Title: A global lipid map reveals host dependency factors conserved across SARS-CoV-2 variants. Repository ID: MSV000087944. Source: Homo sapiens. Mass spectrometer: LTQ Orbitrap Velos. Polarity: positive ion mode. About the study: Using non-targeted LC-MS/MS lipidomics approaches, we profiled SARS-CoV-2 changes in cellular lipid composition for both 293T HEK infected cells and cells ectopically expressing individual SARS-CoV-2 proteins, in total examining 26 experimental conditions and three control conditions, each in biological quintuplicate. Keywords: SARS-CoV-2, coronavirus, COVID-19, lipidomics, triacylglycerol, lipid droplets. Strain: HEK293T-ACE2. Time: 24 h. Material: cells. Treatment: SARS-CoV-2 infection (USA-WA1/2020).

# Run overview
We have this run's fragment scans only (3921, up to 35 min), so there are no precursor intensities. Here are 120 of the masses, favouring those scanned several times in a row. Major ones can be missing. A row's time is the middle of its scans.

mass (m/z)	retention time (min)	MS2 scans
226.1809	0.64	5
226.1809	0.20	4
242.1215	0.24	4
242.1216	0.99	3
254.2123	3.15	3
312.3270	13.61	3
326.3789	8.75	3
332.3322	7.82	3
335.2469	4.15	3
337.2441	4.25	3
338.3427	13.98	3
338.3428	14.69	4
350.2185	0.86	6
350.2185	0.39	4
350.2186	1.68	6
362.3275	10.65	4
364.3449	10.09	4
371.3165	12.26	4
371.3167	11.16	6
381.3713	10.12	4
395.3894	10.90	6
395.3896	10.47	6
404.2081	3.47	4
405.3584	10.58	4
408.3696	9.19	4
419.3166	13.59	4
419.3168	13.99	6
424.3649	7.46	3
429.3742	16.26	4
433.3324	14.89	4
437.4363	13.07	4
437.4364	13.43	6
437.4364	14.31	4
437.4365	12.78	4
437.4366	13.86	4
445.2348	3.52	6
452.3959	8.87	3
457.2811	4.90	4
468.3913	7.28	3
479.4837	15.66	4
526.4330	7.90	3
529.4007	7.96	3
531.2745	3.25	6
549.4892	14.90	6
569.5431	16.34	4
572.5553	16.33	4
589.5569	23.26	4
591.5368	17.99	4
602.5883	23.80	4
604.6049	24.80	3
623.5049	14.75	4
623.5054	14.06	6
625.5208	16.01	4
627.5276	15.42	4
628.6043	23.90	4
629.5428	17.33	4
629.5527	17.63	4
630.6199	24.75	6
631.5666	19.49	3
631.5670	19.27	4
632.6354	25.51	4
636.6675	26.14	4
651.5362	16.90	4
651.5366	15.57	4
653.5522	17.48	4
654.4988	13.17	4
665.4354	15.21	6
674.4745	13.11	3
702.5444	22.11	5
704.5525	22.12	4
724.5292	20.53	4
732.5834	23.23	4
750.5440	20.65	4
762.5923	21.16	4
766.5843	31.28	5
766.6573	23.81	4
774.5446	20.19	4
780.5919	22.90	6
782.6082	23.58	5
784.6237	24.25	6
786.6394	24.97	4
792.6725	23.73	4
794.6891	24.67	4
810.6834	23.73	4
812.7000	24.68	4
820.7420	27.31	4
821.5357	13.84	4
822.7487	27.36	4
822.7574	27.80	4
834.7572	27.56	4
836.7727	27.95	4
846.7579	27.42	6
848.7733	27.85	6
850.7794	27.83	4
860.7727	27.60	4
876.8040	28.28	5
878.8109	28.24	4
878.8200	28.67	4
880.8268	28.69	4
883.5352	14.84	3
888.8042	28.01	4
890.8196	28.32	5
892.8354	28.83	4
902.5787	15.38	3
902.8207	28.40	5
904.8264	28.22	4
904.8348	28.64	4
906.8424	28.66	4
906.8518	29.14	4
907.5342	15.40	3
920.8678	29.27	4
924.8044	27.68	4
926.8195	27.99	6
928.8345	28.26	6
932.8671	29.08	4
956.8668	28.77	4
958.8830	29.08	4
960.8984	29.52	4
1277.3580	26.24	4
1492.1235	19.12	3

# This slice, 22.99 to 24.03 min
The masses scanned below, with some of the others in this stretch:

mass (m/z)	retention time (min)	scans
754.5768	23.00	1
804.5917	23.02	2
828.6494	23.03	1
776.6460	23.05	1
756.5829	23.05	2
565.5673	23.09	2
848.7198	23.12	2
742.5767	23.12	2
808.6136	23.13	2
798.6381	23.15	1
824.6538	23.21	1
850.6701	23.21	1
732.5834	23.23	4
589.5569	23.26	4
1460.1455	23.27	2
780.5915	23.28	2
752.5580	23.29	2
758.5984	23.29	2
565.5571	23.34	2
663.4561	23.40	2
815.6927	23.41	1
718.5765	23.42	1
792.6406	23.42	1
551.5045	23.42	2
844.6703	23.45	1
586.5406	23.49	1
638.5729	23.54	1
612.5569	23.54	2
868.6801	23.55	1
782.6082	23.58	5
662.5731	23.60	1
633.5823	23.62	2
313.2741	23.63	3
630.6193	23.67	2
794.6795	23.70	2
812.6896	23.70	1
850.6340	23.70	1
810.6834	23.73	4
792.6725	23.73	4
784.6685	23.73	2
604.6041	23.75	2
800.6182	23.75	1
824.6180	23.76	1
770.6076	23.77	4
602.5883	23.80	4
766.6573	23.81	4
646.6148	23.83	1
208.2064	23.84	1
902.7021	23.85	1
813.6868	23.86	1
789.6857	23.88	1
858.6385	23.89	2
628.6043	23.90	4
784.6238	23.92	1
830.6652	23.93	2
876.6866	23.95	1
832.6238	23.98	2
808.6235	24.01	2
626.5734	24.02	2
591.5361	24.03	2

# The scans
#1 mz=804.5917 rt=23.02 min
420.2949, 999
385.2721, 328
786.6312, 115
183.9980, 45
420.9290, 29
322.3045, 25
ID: Tentative composition C47H83NO7P+. Confidence 0.89.
Peak formulas, by exact mass: 385.2721: C18H42O6P+

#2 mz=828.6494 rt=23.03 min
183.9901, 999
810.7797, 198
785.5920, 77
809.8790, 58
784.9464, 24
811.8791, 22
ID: Tentative composition C47H91NO8P+. Much of the strong signal is not assigned to this ion.

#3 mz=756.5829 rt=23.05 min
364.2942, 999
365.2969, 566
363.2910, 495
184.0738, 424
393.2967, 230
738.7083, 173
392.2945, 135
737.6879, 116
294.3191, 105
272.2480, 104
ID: No confident formula. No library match.

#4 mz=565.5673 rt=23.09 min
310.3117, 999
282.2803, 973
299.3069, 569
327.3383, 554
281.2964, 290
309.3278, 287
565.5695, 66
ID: [M+H]+ of C36H72N2O2; probably N-[2-(hexadecanoylamino)ethyl]octadecanamide, CCCCCCCCCCCCCCCCCC(=O)NCCNC(=O)CCCCCCCCCCCCCCC or a near isomer. Confidence 0.73. Likely class: Fatty Acyls.
Peak formulas, by exact mass: 565.5695: C36H73N2O2+ precursor; 327.3383: C20H43N2O+; 310.3117: C20H40NO+; 309.3278: C20H41N2+; 299.3069: C18H39N2O+; 282.2803: C18H36NO+; 281.2964: C18H37N2+

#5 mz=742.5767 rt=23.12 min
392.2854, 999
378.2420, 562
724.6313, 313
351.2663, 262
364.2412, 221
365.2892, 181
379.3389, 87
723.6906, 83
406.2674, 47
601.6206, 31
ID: A weak lead: PC 34:1, C42H82NO8P, [M+H-H2O]+. Confidence 0.57.
Peak formulas, by exact mass: 378.2420: C18H37NO5P+; 351.2663: C18H40O4P+

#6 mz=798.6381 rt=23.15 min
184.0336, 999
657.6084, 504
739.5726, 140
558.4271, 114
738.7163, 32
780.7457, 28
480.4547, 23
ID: Tentative composition C46H89NO7P+. A better scan would help confirm this. Much of the strong signal is not assigned to this ion.

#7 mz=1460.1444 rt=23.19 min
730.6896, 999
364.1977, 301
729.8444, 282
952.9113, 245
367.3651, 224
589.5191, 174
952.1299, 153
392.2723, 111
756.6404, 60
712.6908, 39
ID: Tentative composition C82H161N2O14P2+. This ion alone may not settle the call. Much of the strong signal is not assigned to this ion.

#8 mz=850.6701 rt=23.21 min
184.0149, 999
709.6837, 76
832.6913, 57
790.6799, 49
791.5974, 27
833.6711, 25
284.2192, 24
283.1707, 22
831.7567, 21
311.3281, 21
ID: Tentative composition C50H93NO7P+. A better scan would help confirm this.

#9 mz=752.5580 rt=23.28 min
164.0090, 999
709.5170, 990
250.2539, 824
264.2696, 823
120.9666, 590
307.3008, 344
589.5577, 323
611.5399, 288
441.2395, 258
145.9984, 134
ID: Ion C41H80NNaO7P+, likely [M+Na]+ of C41H80NO7P; structure open. A better scan would help confirm this. Confidence 0.74.
Peak formulas, by exact mass: 709.5170: C39H75NaO7P+ (C2H5N lost); 611.5399: C39H72NaO3+; 589.5577: C39H73O3+; 441.2395: C21H39NaO6P+; 307.3008: C21H39O+; 264.2696: C18H34N+; 250.2539: C17H32N+; 164.0090: C2H8NNaO4P+; 145.9984: C2H6NNaO3P+

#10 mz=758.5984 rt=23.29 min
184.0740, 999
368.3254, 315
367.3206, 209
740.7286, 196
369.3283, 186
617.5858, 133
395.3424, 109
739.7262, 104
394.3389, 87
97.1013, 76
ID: Fragments with one fitting formula: 97.1013 C7H13+. No confident formula. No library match.

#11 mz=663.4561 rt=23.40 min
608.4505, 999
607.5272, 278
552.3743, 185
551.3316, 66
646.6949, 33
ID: The ion is C42H64O4P+. A better scan would help confirm this. Much of the strong signal is not assigned to this ion.

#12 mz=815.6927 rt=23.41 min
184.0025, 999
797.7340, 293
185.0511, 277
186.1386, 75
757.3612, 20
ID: Tentative composition C47H94N2O6P+. The selected precursor is its M+2 isotope peak.

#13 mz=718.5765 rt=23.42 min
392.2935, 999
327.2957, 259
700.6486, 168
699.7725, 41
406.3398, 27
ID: Probably PE O-35:1, C40H80NO7P, as [M+H]+. Confidence 0.78.
Peak formulas, by exact mass: 392.2935: C20H43NO4P+

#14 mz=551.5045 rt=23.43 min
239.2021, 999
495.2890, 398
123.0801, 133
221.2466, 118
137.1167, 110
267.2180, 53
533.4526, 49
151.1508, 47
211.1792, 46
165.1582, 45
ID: The ion is C35H67O4+. Confidence 0.98. Likely class: Glycerolipids. A better scan would help confirm this.
Peak formulas, by exact mass: 239.2021: C15H27O2+; 123.0801: C8H11O+

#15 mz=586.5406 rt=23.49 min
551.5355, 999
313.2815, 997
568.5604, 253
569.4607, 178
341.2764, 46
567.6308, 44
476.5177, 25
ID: Tentative composition C35H72NO5+. Much of the strong signal is not assigned to this ion.

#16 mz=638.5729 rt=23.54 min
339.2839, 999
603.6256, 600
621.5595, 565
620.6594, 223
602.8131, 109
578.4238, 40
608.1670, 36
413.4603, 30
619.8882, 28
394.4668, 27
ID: Tentative composition C39H76NO5+. Much of the strong signal is not assigned to this ion.

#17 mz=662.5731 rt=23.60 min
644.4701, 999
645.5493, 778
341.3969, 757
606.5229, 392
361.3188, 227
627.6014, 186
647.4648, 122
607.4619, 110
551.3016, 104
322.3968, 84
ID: Tentative composition C41H76NO5+. A better scan would help confirm this. Much of the strong signal is not assigned to this ion.

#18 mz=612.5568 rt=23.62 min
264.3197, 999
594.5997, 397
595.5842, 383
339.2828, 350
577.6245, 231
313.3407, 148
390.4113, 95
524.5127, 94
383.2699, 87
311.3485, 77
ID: Tentative composition C37H74NO5+. A better scan would help confirm this.

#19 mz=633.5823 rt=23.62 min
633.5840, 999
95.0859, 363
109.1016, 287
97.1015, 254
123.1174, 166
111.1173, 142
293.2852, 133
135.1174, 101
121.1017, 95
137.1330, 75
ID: Tentative composition C41H77O4+. Confidence 0.81.
Peak formulas, by exact mass: 633.5840: C41H77O4+ precursor; 293.2852: C20H37O+; 137.1330: C10H17+; 135.1174: C10H15+; 123.1174: C9H15+; 121.1017: C9H13+; 111.1173: C8H15+; 109.1016: C8H13+; 97.1015: C7H13+; 95.0859: C7H11+

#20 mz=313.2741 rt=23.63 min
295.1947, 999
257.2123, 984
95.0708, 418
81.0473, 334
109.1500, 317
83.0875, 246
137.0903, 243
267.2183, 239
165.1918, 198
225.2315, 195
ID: Tentative composition C19H37O3+. A better scan would help confirm this. Much of the strong signal is not assigned to this ion.

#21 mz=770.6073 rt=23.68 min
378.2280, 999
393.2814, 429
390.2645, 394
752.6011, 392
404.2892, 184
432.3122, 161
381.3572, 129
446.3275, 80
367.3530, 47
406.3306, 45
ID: The ion is C44H85NO7P+. A better scan would help confirm this.

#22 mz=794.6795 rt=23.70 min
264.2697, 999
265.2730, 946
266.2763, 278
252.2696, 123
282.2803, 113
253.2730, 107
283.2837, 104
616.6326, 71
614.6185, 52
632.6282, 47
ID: Tentative composition C48H90NO7+. The selected precursor is its M+2 isotope peak.

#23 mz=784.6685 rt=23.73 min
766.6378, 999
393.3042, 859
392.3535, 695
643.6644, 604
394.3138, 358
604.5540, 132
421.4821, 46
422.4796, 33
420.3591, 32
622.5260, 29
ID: Tentative composition C46H90NO8+. A better scan would help confirm this. Confidence 0.81.
Peak formulas, by exact mass: 604.5540: C35H74NO6+; 393.3042: C27H39NO+•; 392.3535: C25H46NO2+

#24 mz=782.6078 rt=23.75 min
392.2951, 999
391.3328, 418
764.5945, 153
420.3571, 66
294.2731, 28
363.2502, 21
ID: Tentative composition C45H85NO7P+. Confidence 0.88. Likely class: Glycerophospholipids.

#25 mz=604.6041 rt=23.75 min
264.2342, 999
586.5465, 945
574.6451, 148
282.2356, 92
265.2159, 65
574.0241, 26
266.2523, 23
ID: The ion is C40H78NO2+. A better scan would help confirm this. Much of the strong signal is not assigned to this ion.

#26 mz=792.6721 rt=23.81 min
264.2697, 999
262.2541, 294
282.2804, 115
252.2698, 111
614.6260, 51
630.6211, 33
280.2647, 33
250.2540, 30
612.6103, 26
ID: Probably HexCer 42:2;O2, C48H91NO8, as [M+H-H2O]+. Confidence 0.80.
Peak formulas, by exact mass: 614.6260: C42H80NO+; 282.2804: C18H36NO+; 264.2697: C18H34N+; 262.2541: C18H32N+; 252.2698: C17H34N+

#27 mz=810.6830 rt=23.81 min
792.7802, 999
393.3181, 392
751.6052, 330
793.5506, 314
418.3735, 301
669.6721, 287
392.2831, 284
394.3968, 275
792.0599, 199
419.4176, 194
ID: Tentative composition C48H92NO8+. A better scan would help confirm this.

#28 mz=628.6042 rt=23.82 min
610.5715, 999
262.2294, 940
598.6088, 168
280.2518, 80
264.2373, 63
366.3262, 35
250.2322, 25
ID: A weak lead: Cer 42:3;O2, C42H79NO3, [M+H-H2O]+. A better scan would help confirm this. Confidence 0.53.
Peak formulas, by exact mass: 610.5715: C42H74O2+•; 262.2294: C18H30O+•

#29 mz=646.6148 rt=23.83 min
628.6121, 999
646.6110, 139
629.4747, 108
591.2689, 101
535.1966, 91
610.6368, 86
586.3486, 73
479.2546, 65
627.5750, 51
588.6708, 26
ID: Tentative composition C42H80NO3+. A better scan would help confirm this.

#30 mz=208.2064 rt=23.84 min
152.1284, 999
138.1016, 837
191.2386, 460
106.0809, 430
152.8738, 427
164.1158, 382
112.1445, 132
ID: Tentative composition C14H26N+. Much of the strong signal is not assigned to this ion.

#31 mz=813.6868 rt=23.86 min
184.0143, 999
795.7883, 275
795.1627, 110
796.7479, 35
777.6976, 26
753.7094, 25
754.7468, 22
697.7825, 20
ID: [M+H]+ of SM 42:2;O2, C47H93N2O6P. A better scan would help confirm this. Confidence 0.93.

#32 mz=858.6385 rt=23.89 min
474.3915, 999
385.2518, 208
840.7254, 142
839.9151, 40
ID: The ion is C51H89NO7P+. A better scan would help confirm this.

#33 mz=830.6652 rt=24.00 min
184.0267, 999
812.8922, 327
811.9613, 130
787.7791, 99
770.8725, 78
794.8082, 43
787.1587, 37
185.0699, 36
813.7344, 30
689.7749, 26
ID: Tentative composition C47H93NO8P+. A better scan would help confirm this.

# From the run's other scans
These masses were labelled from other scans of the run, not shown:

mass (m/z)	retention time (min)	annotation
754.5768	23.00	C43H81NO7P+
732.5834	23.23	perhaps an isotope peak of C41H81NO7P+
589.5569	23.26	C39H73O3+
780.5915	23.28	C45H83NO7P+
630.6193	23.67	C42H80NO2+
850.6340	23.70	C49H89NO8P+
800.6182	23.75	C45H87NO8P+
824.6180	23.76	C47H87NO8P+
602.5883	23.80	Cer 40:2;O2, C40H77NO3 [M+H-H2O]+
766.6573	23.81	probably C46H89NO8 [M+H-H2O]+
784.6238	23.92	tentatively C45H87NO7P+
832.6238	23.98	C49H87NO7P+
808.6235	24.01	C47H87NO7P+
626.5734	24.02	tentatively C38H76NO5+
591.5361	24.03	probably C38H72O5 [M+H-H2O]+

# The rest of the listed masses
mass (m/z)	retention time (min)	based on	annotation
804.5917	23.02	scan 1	tentatively C47H83NO7P+
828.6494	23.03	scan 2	tentatively C47H91NO8P+ (the spectrum may be mixed)
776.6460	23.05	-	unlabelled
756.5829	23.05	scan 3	unlabelled
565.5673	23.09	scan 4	likely N-[2-(hexadecanoylamino)ethyl]octadecanamide or an isomer, C36H72N2O2 [M+H]+, usually a lab contaminant
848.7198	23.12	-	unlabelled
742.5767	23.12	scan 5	tentatively PC 34:1, C42H82NO8P [M+H-H2O]+
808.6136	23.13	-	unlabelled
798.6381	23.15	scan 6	tentatively C46H89NO7P+ (the spectrum may be mixed)
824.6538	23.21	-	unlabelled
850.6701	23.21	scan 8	tentatively C50H93NO7P+
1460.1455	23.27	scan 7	tentatively C82H161N2O14P2+ (the spectrum may be mixed)
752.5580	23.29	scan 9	probably C41H80NO7P [M+Na]+
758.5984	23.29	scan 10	unlabelled
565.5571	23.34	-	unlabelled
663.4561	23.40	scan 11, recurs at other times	probably C42H64O4P+ (the spectrum may be mixed) (perhaps background, or a peak's tail)
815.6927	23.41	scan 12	perhaps an isotope peak of C47H94N2O6P+
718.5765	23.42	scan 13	likely PE O-35:1, C40H80NO7P [M+H]+
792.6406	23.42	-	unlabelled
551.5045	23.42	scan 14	probably C35H67O4+
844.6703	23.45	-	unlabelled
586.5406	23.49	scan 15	tentatively C35H72NO5+ (the spectrum may be mixed)
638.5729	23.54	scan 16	tentatively C39H76NO5+ (the spectrum may be mixed)
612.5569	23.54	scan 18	tentatively C37H74NO5+
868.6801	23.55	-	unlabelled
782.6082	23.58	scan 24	tentatively C45H85NO7P+
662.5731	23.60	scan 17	tentatively C41H76NO5+ (the spectrum may be mixed)
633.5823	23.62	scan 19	tentatively C41H77O4+
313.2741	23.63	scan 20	tentatively C19H37O3+ (the spectrum may be mixed)
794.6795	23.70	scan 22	perhaps an isotope peak of C48H90NO7+
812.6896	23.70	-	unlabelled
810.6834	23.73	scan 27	tentatively C48H92NO8+
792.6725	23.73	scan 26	likely HexCer 42:2;O2, C48H91NO8 [M+H-H2O]+
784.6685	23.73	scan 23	tentatively C46H90NO8+
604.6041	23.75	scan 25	probably C40H78NO2+ (the spectrum may be mixed)
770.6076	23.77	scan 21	probably C44H85NO7P+
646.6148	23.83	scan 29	tentatively C42H80NO3+
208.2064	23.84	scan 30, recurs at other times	tentatively C14H26N+ (the spectrum may be mixed) (perhaps background, or a peak's tail)
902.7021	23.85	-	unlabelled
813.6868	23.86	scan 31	likely SM 42:2;O2, C47H93N2O6P [M+H]+
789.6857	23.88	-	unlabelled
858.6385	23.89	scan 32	probably C51H89NO7P+
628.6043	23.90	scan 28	tentatively Cer 42:3;O2, C42H79NO3 [M+H-H2O]+
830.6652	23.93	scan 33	tentatively C47H93NO8P+
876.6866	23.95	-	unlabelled